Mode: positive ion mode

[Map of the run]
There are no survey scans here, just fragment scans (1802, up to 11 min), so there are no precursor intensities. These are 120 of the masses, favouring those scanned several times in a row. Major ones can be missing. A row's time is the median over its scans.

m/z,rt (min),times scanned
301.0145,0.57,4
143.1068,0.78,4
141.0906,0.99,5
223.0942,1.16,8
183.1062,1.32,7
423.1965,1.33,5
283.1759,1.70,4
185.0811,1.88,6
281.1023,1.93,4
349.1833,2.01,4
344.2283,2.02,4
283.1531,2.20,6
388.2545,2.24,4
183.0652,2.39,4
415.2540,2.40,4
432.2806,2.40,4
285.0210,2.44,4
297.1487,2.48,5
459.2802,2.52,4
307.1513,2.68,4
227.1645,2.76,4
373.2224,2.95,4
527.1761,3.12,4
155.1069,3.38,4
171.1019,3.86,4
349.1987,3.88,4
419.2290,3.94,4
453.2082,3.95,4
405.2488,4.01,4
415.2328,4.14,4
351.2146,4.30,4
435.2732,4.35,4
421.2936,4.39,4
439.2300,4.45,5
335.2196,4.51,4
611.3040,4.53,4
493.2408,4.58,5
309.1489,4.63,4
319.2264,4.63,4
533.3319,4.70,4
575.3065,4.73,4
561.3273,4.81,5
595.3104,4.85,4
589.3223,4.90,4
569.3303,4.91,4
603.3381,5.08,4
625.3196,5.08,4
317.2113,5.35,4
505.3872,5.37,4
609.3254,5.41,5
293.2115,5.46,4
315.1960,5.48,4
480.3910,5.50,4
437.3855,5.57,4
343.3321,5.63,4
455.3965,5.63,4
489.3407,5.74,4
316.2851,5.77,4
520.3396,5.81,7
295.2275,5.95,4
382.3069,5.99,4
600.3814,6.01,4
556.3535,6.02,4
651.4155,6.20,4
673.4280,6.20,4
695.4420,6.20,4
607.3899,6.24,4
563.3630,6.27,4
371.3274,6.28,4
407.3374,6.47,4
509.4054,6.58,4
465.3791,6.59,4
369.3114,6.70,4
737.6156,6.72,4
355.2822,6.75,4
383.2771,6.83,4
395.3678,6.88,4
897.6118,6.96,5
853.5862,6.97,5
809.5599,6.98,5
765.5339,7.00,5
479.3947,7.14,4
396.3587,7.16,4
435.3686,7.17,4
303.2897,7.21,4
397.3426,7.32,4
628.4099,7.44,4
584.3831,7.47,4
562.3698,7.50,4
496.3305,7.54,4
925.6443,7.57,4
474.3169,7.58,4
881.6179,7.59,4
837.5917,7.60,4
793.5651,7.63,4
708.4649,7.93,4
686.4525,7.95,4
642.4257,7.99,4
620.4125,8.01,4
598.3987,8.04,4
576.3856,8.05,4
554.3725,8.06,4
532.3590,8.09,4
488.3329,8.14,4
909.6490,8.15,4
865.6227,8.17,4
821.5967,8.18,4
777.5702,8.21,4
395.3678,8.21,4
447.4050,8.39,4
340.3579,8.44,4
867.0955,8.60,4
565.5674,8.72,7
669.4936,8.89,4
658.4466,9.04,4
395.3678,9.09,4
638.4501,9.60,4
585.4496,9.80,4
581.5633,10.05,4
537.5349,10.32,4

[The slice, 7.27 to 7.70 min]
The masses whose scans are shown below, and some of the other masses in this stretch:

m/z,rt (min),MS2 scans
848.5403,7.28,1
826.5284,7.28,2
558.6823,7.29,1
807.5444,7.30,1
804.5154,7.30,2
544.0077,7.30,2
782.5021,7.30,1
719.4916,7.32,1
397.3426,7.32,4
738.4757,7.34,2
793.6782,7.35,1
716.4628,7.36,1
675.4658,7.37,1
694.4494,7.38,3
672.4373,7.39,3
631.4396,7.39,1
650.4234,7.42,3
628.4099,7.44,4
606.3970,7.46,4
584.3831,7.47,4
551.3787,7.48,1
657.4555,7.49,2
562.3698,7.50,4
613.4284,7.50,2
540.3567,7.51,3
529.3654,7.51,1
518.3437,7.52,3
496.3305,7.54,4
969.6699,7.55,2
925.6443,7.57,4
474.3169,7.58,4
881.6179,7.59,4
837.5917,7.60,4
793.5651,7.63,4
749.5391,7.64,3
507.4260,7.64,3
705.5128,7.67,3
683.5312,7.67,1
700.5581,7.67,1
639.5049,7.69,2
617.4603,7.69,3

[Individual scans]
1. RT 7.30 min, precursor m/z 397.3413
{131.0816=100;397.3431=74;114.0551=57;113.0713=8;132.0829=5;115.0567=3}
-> Likely formula C23H44N2O3 ([M+H]+, ion C23H45N2O3+). Estimated probability 0.79.
Possible structures for C23H44N2O3 [M+H]+ (probability):
  CCCCCCCCCCCCCCCCCC(=O)NCCN1CCOC1=O (in silico), p=0.16
  none of these, p=0.84
Peak formulas, by exact mass:
  m/z 113.0713 C5H9N2O+
  m/z 114.0551 C5H8NO2+
  m/z 131.0816 C5H11N2O2+
  m/z 397.3431 C23H45N2O3+ (precursor)

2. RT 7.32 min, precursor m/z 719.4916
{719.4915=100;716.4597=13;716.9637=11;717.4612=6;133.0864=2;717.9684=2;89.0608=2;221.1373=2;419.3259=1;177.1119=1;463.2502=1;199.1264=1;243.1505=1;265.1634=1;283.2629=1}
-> Best ion formula, uncertain: C36H72NaO12+.

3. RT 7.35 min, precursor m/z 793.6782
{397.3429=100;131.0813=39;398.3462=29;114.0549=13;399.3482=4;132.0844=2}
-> Appears at about the same time as scan 1, and together they fit one molecule, C23H44N2O3, as [M+H]+ there and [2M+H]+ here. That would make the ion C46H89N4O6+.
Peak formulas, by exact mass:
  m/z 114.0549 C5H8NO2+
  m/z 131.0813 C5H11N2O2+
  m/z 397.3429 C23H45N2O3+

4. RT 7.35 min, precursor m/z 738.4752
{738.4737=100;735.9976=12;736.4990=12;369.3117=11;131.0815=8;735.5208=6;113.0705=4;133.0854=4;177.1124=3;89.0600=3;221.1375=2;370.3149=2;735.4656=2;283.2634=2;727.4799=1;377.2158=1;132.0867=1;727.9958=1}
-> Small ions: 131.0815 C5H11N2O2+, 113.0705 C5H9N2O+, 89.0600 C4H9O2+. Possible markers: 89.0600 (polyethylene glycol unit).

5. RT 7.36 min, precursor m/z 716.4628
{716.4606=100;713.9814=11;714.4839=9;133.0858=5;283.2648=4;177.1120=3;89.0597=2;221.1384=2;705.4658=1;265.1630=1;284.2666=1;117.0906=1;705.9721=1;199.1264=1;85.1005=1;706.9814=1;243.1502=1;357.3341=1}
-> Best ion formula, uncertain: C34H70NO12S+. A better scan would help confirm this.

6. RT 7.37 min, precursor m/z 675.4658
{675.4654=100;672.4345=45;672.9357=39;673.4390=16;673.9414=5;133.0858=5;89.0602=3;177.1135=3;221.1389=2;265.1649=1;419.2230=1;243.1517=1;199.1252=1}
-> Best ion formula, uncertain: C34H68NaO11+.

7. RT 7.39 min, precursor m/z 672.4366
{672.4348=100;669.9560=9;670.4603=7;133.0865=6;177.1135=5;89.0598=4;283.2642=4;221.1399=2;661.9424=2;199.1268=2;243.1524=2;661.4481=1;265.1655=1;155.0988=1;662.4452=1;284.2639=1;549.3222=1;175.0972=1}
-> Small ions: 89.0598 C4H9O2+. Possible markers: 89.0598 (polyethylene glycol unit).

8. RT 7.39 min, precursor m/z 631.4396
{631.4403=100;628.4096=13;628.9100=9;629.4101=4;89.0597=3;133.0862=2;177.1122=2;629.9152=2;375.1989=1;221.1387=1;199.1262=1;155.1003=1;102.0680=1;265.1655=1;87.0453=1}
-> Best ion formula, uncertain: C32H64NaO10+.

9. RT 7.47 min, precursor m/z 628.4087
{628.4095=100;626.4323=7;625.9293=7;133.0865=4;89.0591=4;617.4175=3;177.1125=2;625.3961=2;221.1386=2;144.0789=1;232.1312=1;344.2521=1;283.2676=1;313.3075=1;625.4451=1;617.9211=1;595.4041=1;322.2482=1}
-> Best ion formula, uncertain: C30H62NO10S+. A better scan would help confirm this.

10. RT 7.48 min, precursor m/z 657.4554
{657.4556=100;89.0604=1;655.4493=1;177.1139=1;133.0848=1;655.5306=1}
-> Ion formula C34H66NaO10+; adduct and structure open. A better scan would help confirm this.

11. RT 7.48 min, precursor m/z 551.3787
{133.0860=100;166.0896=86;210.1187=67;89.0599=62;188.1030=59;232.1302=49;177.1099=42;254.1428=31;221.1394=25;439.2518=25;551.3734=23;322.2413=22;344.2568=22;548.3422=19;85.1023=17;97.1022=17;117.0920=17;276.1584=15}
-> Small ions: 133.0860 C6H13O3+, 89.0599 C4H9O2+. Possible markers: 133.0860 (polyethylene glycol unit), 89.0599 (polyethylene glycol unit).

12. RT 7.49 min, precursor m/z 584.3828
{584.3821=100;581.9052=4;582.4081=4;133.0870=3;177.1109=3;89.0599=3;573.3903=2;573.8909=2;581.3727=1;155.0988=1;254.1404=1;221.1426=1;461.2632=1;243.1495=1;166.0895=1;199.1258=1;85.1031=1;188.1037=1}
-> Small ions: 89.0599 C4H9O2+. Possible markers: 89.0599 (polyethylene glycol unit).

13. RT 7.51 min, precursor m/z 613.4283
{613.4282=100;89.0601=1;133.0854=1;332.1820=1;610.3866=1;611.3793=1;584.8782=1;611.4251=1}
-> Likely formula C32H62O9 ([M+Na]+, ion C32H62NaO9+). Estimated probability 0.89. Likely class: Fatty Acyls. A better scan would help confirm this.
Possible structures for C32H62O9 [M+Na]+ (probability):
  CCCCCCCCC=CCCCCCCCC(=O)OCCOCCOCCOCCOCCOCCOCCO (in silico), p=0.13
  none of these, p=0.87

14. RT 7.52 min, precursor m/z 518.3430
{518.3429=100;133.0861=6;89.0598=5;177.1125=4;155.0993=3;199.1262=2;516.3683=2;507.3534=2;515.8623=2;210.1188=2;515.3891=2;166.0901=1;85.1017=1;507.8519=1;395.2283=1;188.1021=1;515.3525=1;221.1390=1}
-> Small ions: 133.0861 C6H13O3+, 89.0598 C4H9O2+, 85.1017 C6H13+. Possible markers: 133.0861 (polyethylene glycol unit), 89.0598 (polyethylene glycol unit).

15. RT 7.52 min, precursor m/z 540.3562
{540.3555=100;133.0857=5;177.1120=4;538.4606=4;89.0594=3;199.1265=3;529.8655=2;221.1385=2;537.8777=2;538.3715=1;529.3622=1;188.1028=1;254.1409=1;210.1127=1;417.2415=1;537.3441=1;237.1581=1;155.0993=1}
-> Small ions: 133.0857 C6H13O3+, 89.0594 C4H9O2+. Possible markers: 133.0857 (polyethylene glycol unit), 89.0594 (polyethylene glycol unit).

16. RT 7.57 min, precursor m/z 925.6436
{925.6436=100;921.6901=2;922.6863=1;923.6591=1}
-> Best ion formula, uncertain: C46H94NaO16+. Another ion of the same compound would help confirm this.

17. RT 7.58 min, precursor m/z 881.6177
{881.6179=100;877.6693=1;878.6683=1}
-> Best ion formula, uncertain: C44H90NaO15+. Another ion of the same compound would help confirm this.

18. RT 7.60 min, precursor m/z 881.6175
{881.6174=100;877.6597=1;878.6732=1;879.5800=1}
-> Best ion formula, uncertain: C44H90NaO15+. Another ion of the same compound would help confirm this.

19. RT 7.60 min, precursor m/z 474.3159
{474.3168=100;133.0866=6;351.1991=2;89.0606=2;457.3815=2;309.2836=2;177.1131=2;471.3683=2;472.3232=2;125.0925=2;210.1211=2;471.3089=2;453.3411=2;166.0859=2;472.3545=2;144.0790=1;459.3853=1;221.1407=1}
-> Not annotated.

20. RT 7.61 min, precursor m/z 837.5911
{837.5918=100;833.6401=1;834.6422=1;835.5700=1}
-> Best ion formula, uncertain: C42H86NaO14+. Another ion of the same compound would help confirm this.

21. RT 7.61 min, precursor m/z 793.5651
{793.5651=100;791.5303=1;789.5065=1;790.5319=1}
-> Best ion formula, uncertain: C40H82NaO13+. Another ion of the same compound would help confirm this.

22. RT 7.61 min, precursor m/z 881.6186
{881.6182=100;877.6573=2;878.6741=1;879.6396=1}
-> Best ion formula, uncertain: C44H90NaO15+. Another ion of the same compound would help confirm this.

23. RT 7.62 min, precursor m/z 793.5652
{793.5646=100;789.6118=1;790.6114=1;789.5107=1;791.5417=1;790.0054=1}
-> Best ion formula, uncertain: C40H82NaO13+. Another ion of the same compound would help confirm this.

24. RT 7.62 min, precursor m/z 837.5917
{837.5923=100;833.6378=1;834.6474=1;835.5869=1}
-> Best ion formula, uncertain: C42H86NaO14+. Another ion of the same compound would help confirm this.

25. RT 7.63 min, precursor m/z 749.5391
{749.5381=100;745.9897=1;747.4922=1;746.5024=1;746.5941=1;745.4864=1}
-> Best ion formula, uncertain: C38H78NaO12+. Another ion of the same compound would help confirm this.

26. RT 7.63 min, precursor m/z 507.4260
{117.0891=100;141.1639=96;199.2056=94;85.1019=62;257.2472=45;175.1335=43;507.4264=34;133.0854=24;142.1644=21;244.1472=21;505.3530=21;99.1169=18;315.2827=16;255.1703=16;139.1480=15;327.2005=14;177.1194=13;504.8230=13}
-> Likely formula C28H58O7 ([M+H]+, ion C28H59O7+). A better scan would help confirm this. Estimated probability 0.77.
Possible structures for C28H58O7 [M+H]+ (probability):
  CCCCCCCCCCOCC(C)OCC(C)OCC(C)OCC(C)OCC(C)OCC(C)O (in silico), p=0.10
  none of these, p=0.90
Peak formulas, by exact mass:
  m/z 85.1019 C6H13+
  m/z 99.1169 C7H15+
  m/z 139.1480 C10H19+
  m/z 141.1639 C10H21+
  m/z 175.1335 C9H19O3+
  m/z 199.2056 C13H27O+
  m/z 257.2472 C16H33O2+
  m/z 507.4264 C28H59O7+ (precursor)

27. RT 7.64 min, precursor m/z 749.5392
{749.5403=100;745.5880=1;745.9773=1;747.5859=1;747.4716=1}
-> Best ion formula, uncertain: C38H78NaO12+. Another ion of the same compound would help confirm this.

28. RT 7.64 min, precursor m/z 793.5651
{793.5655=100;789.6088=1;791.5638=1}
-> Best ion formula, uncertain: C40H82NaO13+. Another ion of the same compound would help confirm this.

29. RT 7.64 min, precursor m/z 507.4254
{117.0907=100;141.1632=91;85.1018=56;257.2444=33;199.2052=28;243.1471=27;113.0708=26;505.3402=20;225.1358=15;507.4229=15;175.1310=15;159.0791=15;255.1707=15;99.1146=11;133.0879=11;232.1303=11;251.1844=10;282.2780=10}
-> Likely formula C28H58O7 ([M+H]+, ion C28H59O7+). Estimated probability 0.71. Likely class: Organooxygen compounds. A better scan would help confirm this.
Peak formulas, by exact mass:
  m/z 85.1018 C6H13+
  m/z 117.0907 C6H13O2+
  m/z 141.1632 C10H21+
  m/z 199.2052 C13H27O+
  m/z 251.1844 C12H27O5+
  m/z 507.4229 C28H59O7+ (precursor)

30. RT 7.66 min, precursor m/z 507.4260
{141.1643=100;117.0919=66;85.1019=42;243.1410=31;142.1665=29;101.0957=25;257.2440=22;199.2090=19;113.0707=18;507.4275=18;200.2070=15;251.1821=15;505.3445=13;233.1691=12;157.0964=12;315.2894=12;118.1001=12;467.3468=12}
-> Best ion formula, uncertain: C28H59O7+. A better scan would help confirm this.

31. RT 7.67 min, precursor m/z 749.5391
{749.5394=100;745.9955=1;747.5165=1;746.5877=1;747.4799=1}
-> Best ion formula, uncertain: C38H78NaO12+. Another ion of the same compound would help confirm this.

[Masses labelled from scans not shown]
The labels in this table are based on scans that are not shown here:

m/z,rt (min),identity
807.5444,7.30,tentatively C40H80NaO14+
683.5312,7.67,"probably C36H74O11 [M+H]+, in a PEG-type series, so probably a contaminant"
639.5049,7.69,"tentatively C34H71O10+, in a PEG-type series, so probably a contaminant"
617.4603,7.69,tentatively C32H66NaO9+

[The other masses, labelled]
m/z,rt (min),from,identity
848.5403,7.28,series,"likely an ethoxylated polymer, in a series 44.026 Da apart in neutral mass"
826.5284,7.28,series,"likely an ethoxylated polymer, in a series 44.026 Da apart in neutral mass"
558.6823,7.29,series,"likely an ethoxylated polymer, in a series 44.026 Da apart in neutral mass"
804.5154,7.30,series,"likely an ethoxylated polymer, in a series 44.026 Da apart in neutral mass"
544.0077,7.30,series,"likely an ethoxylated polymer, in a series 44.026 Da apart in neutral mass"
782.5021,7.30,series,"likely an ethoxylated polymer, in a series 44.026 Da apart in neutral mass"
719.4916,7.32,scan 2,tentatively C36H72NaO12+
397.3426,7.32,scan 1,probably C23H44N2O3 [M+H]+
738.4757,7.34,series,"likely an ethoxylated polymer, in a series 44.026 Da apart in neutral mass"
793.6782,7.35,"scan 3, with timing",probably [2M+H]+ of the molecule that gives 397.3426 (C23H44N2O3)
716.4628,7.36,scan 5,"tentatively C34H70NO12S+, in a PEG-type series, so probably a contaminant"
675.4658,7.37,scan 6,tentatively C34H68NaO11+
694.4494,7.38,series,"likely an ethoxylated polymer, in a series 44.026 Da apart in neutral mass"
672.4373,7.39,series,"likely an ethoxylated polymer, in a series 44.026 Da apart in neutral mass"
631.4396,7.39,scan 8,tentatively C32H64NaO10+
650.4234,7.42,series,"likely an ethoxylated polymer, in a series 44.026 Da apart in neutral mass"
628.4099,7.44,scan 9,"tentatively C30H62NO10S+, in a PEG-type series, so probably a contaminant"
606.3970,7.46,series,"likely an ethoxylated polymer, in a series 44.026 Da apart in neutral mass"
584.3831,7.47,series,"likely an ethoxylated polymer, in a series 44.026 Da apart in neutral mass"
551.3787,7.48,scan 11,not assigned
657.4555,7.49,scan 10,probably C34H66NaO10+
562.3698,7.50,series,"likely an ethoxylated polymer, in a series 44.026 Da apart in neutral mass"
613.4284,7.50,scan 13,probably C32H62O9 [M+Na]+
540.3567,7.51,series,"likely an ethoxylated polymer, in a series 44.026 Da apart in neutral mass"
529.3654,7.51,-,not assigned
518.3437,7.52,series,"likely an ethoxylated polymer, in a series 44.026 Da apart in neutral mass"
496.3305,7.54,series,"likely an ethoxylated polymer, in a series 44.026 Da apart in neutral mass"
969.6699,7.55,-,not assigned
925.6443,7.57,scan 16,tentatively C46H94NaO16+
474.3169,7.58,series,"likely an ethoxylated polymer, in a series 44.026 Da apart in neutral mass"
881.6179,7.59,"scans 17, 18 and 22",tentatively C44H90NaO15+
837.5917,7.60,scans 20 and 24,tentatively C42H86NaO14+
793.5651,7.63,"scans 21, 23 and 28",tentatively C40H82NaO13+
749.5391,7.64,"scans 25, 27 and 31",tentatively C38H78NaO12+
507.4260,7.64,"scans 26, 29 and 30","probably C28H58O7 [M+H]+, in a PEG-type series, so probably a contaminant"
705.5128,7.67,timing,"probably [M+Na]+ of the molecule that gives 683.5312 (C36H74O11), in a PEG-type series, so probably a contaminant"
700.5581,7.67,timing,"probably [M+NH4]+ of the molecule that gives 683.5312 (C36H74O11), in a PEG-type series, so probably a contaminant"

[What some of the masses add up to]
- At 7.32 min, 2 masses probably come from one molecule, C23H44N2O3: 397.3426 [M+H]+ and 793.6782 [2M+H]+.
- At 7.67 min, 3 masses probably come from one molecule, C36H74O11, in a PEG-type series, so probably a contaminant: 683.5312 [M+H]+, 705.5128 [M+Na]+ and 700.5581 [M+NH4]+.